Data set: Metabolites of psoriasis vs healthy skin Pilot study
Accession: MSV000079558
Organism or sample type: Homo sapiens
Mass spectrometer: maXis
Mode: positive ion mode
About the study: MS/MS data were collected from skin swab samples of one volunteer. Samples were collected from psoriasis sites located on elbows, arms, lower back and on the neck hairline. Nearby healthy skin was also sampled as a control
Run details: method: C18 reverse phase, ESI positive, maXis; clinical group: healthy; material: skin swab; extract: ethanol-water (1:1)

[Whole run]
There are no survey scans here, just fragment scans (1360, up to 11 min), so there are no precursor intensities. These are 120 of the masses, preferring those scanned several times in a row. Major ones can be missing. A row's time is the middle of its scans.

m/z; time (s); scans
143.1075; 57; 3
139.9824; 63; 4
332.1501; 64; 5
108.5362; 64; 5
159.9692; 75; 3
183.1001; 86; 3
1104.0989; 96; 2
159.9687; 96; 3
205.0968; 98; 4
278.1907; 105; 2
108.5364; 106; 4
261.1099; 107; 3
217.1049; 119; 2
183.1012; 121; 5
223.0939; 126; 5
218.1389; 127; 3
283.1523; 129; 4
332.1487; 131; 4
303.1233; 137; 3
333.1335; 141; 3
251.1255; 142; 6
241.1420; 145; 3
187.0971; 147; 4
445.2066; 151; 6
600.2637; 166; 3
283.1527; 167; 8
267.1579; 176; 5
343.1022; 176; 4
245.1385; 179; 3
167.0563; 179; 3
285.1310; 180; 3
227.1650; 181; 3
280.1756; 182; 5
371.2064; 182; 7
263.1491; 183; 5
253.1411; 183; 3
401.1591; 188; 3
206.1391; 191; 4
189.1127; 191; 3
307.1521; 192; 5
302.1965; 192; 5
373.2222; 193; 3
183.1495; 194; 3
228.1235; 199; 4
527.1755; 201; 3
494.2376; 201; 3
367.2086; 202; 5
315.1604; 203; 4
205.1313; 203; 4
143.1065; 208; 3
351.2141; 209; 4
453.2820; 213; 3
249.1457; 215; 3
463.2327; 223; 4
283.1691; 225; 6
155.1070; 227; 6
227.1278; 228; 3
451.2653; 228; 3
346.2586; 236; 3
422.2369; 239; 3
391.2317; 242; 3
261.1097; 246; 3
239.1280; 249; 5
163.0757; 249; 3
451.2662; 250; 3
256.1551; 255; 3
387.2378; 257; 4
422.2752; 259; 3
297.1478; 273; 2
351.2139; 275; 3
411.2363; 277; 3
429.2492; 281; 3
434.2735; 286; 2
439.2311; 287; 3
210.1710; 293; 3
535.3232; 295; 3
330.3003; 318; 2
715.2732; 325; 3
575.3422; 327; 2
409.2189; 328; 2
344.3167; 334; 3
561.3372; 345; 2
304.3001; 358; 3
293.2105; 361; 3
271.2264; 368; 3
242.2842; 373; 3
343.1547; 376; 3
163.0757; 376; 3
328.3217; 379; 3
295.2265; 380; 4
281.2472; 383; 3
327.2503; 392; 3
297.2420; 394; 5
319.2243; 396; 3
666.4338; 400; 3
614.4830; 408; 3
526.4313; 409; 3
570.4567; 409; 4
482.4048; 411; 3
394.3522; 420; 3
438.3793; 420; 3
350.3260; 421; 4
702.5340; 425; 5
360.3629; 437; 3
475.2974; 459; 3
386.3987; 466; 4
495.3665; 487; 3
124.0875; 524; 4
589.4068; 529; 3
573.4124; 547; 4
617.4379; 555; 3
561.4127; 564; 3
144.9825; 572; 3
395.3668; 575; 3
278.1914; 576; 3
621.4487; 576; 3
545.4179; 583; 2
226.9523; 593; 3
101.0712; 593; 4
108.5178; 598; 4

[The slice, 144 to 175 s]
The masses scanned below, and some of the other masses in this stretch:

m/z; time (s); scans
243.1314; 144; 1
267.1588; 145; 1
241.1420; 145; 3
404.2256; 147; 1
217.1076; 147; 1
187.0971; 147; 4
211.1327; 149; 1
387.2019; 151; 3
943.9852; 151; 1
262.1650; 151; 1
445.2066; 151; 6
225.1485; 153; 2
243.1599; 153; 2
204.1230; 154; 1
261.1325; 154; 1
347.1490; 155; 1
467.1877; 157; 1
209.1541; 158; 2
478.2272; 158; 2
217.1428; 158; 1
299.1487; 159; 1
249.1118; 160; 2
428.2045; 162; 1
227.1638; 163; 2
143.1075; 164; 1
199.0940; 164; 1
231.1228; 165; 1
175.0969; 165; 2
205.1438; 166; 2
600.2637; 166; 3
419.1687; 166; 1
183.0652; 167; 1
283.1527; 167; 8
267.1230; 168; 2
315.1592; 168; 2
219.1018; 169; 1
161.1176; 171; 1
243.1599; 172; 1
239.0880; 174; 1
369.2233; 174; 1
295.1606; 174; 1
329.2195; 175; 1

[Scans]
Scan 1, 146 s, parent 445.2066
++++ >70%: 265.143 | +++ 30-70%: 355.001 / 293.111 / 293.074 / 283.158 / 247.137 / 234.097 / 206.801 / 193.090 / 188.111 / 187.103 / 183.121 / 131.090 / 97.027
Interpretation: Ion formula C21H33O10+; adduct and structure open. This scan alone may not settle the call. Much of the strong signal is not assigned to this ion.

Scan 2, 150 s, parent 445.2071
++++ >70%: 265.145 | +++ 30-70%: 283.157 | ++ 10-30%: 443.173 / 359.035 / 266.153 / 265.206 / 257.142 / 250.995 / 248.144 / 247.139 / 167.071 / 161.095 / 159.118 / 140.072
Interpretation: Ion formula C21H33O10+; adduct and structure open. This scan alone may not settle the call.

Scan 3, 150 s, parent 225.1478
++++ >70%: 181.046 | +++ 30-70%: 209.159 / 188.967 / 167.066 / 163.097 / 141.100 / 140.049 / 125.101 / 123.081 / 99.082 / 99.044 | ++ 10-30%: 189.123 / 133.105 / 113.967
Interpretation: Best ion formula, uncertain: C13H21O3+. This scan alone may not settle the call. Much of the strong signal is not assigned to this ion.

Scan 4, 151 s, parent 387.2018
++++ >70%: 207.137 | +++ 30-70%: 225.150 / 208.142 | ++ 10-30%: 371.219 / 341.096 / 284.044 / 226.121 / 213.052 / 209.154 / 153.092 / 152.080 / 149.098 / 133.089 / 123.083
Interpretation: Likely formula C19H30O8 ([M+H]+, ion C19H31O8+).

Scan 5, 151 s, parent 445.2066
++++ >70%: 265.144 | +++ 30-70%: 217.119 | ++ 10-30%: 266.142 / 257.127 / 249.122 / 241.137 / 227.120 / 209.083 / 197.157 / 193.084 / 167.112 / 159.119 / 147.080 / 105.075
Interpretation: Ion formula C21H33O10+; adduct and structure open. This scan alone may not settle the call. Much of the strong signal is not assigned to this ion.

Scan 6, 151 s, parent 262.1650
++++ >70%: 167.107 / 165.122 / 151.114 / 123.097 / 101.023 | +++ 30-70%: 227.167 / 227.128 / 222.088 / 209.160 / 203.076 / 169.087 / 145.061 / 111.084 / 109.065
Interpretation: Best ion formula, uncertain: C12H24NO5+. Much of the strong signal is not assigned to this ion.

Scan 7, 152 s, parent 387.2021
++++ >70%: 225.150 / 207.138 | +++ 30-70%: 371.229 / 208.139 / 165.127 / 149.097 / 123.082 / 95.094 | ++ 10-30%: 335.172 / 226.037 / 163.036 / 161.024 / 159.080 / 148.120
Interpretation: Likely formula C19H30O8 ([M+H]+, ion C19H31O8+). Much of the strong signal is not assigned to this ion.

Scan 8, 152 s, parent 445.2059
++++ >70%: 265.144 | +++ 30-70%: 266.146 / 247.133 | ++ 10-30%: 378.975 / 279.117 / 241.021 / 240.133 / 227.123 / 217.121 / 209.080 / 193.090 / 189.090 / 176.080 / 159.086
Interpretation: Ion formula C21H33O10+; adduct and structure open. This scan alone may not settle the call. Much of the strong signal is not assigned to this ion.

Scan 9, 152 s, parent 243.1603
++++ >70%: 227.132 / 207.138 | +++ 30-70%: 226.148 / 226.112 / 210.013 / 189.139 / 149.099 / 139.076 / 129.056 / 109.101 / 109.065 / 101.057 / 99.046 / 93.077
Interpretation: Mass differences fit 2 H2O to 207.138. Small ions: 109.101 C8H13+, 109.065 C7H9O+.

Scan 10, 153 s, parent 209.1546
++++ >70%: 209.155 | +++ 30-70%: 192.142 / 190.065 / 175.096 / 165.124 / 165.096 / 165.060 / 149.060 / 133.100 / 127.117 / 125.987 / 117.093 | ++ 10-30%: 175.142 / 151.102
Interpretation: Best ion formula, uncertain: C13H21O2+. This scan alone may not settle the call.

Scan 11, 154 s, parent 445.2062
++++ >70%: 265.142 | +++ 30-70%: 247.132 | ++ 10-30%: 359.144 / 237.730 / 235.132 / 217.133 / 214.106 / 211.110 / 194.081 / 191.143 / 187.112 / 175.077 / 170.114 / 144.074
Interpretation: Ion formula C21H33O10+; adduct and structure open. This scan alone may not settle the call. Much of the strong signal is not assigned to this ion.

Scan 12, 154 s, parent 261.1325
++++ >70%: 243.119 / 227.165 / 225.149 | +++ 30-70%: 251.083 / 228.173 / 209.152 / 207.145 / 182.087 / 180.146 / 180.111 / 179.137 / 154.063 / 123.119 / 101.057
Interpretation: No annotation.

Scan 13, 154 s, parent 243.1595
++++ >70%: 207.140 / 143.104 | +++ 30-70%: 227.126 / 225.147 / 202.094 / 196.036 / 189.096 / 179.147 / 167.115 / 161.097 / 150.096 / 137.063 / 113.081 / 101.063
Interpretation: Small ions: 113.081 C4H9N4+.

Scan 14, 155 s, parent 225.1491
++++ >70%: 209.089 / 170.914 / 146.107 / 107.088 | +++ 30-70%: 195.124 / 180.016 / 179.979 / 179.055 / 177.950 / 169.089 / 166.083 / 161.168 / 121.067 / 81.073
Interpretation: Best ion formula, uncertain: C13H21O3+. This scan alone may not settle the call. Much of the strong signal is not assigned to this ion.

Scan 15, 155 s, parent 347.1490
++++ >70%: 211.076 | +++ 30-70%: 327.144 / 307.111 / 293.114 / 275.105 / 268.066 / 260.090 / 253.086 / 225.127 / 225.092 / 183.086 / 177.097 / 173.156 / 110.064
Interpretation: Best ion formula, uncertain: C19H23O6+. Much of the strong signal is not assigned to this ion.

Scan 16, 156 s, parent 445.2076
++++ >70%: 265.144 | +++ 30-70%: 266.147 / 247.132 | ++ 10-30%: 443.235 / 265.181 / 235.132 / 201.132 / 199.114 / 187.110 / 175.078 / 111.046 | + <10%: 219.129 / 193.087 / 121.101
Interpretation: [M+H]+ of C21H32O10; a weak lead is dihydrophaseic acid 4-O-glucoside, CC(C=CC1(O)C2(C)COC1(C)CC(OC1OC(CO)C(O)C(O)C1O)C2)=CC(=O)O or something close to it. Likely class: Prenol lipids.
Peak assignments:
121.101 C9H13+
193.087 C11H13O3+
247.132 C15H19O3+
265.144 C15H21O4+
265.181 C16H25O3+

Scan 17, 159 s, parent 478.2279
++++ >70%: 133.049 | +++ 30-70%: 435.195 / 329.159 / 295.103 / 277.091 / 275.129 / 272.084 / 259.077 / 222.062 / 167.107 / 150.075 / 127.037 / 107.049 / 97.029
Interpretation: Best ion formula, uncertain: C21H36NO11+.

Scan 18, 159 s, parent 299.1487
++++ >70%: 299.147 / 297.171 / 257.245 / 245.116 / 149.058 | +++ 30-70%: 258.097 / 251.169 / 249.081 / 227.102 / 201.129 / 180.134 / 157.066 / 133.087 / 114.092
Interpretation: Mass differences fit 3 H2O to 245.116. Small ions: 133.087 C6H13O3+.

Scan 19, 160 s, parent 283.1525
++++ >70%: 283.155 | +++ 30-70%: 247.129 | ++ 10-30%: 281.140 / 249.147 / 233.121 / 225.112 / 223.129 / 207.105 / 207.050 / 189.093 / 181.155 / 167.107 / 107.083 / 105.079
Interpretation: Not annotated.

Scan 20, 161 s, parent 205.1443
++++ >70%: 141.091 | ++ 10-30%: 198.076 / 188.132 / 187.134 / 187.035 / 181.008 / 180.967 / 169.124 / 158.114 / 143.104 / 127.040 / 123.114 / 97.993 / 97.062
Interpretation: Best ion formula, uncertain: C10H21O4+. Much of the strong signal is not assigned to this ion.

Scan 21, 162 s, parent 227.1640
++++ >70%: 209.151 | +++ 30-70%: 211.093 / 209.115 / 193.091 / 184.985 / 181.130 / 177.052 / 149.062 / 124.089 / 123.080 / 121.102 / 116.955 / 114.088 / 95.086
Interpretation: Best ion formula, uncertain: C13H23O3+. Much of the strong signal is not assigned to this ion.

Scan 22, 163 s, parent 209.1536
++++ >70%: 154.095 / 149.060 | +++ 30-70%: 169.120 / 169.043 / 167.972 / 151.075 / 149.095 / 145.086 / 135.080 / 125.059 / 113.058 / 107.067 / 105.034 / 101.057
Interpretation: Unknown.

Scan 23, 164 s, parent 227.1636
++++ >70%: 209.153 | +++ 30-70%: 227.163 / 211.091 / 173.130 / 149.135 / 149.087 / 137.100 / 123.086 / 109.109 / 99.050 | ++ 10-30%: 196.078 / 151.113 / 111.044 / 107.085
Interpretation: Ion formula C13H23O3+; adduct and structure open. This scan alone may not settle the call. Much of the strong signal is not assigned to this ion.

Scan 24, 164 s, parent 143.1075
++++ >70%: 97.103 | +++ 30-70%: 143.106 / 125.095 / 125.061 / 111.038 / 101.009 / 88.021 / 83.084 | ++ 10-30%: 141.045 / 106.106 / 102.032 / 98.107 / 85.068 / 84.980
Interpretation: Best ion formula, uncertain: C8H15O2+. This scan alone may not settle the call.

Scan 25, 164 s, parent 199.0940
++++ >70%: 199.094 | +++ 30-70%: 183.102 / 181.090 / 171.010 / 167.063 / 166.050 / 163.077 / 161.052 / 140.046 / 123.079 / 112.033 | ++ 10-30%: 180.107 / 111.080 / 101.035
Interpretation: No annotation.

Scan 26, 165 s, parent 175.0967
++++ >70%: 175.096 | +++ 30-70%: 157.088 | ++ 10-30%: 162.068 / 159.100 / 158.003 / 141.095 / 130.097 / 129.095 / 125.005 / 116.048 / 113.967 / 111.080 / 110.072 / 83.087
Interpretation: Likely formula C8H14O4 ([M+H]+, ion C8H15O4+).

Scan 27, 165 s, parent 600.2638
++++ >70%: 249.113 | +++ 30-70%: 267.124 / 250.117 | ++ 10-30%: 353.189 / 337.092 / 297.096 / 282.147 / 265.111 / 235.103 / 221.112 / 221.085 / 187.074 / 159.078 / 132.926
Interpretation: Ion formula C28H42NO13+; adduct and structure open. This scan alone may not settle the call.

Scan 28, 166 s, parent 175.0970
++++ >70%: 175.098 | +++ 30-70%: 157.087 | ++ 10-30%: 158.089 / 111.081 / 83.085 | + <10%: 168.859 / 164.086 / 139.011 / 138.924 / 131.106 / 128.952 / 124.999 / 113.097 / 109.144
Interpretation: Likely formula C8H14O4 ([M+H]+, ion C8H15O4+).

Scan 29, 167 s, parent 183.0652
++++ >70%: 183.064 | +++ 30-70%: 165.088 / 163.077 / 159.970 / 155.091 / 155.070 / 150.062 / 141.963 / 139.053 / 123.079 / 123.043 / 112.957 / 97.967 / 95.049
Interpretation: Best ion formula, uncertain: C9H11O4+. Much of the strong signal is not assigned to this ion.

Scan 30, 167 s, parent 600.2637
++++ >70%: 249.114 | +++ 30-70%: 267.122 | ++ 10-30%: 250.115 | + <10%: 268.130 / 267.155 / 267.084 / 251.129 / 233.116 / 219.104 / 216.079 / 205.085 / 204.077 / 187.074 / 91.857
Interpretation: Ion formula C28H42NO13+; adduct and structure open. Likely class: Lignan glycosides.
Peak assignments:
205.085 C12H13O3+
249.114 C17H15NO+•
251.129 C14H19O4+
267.122 C14H19O5+

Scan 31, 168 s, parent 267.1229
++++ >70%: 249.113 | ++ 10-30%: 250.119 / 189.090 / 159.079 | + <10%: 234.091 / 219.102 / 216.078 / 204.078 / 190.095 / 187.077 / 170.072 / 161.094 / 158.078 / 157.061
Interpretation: Likely formula C14H18O5 ([M+H]+, ion C14H19O5+).
Peak assignments:
189.090 C12H13O2+
219.102 C13H15O3+
249.113 C14H17O4+

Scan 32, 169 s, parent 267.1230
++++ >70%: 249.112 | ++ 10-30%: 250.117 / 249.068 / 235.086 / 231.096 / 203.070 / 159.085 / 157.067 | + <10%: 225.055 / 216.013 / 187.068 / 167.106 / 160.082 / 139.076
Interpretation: Ion formula C14H19O5+; adduct and structure open.
Peak assignments:
139.076 C8H11O2+
167.106 C10H15O2+
203.070 C12H11O3+
249.112 C14H17O4+

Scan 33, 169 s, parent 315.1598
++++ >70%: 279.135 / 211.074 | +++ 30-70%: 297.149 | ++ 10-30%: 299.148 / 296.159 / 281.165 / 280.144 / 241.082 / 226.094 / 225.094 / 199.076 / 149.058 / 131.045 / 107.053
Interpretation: Likely formula C19H22O4 ([M+H]+, ion C19H23O4+). Much of the strong signal is not assigned to this ion.

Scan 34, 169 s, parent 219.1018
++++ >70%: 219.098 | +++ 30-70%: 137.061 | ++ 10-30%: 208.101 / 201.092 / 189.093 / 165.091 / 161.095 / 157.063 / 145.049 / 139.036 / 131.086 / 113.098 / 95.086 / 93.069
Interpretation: Mass differences fit H2O to 201.092. Small ions: 131.086 C10H11+, 95.086 C7H11+, 93.069 C7H9+.

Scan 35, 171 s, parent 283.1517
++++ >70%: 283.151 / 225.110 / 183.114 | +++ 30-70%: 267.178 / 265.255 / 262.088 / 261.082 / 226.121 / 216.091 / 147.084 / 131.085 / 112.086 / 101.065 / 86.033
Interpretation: Best ion formula, uncertain: C13H24NaO5+.

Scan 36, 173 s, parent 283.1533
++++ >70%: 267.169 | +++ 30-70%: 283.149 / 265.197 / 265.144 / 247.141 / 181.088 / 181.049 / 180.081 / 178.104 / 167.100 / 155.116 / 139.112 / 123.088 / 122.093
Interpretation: Small ions: 139.112 C9H15O+.

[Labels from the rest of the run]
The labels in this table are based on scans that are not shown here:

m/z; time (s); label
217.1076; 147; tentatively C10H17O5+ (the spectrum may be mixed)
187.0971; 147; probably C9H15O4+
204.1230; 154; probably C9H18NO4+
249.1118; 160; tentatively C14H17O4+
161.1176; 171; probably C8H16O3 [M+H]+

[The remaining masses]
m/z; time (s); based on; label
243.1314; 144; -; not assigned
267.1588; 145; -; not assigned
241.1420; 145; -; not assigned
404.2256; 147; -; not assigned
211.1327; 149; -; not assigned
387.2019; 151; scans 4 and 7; probably C19H30O8 [M+H]+
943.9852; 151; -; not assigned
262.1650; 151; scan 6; tentatively C12H24NO5+ (the spectrum may be mixed)
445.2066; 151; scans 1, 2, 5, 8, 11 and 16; tentatively dihydrophaseic acid 4-O-glucoside or an isomer, C21H32O10 [M+H]+
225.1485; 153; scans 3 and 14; tentatively C13H21O3+ (the spectrum may be mixed)
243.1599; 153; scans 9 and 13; not assigned
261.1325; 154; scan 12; not assigned
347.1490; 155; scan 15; tentatively C19H23O6+ (the spectrum may be mixed)
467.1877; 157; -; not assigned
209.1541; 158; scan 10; tentatively C13H21O2+
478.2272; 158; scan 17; tentatively C21H36NO11+
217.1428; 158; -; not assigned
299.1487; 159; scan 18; not assigned
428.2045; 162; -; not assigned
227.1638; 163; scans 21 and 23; tentatively C13H23O3+ (the spectrum may be mixed)
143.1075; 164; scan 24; tentatively C8H15O2+
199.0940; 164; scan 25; not assigned
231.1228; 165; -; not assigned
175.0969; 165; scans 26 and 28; probably C8H14O4 [M+H]+
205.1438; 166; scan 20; tentatively C10H21O4+ (the spectrum may be mixed)
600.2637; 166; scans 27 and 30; probably C28H42NO13+
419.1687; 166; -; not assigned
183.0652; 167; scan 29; tentatively C9H11O4+ (the spectrum may be mixed)
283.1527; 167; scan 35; tentatively C13H24NaO5+
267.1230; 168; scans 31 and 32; probably C14H18O5 [M+H]+
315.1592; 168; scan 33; probably C19H22O4 [M+H]+ (the spectrum may be mixed)
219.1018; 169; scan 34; not assigned
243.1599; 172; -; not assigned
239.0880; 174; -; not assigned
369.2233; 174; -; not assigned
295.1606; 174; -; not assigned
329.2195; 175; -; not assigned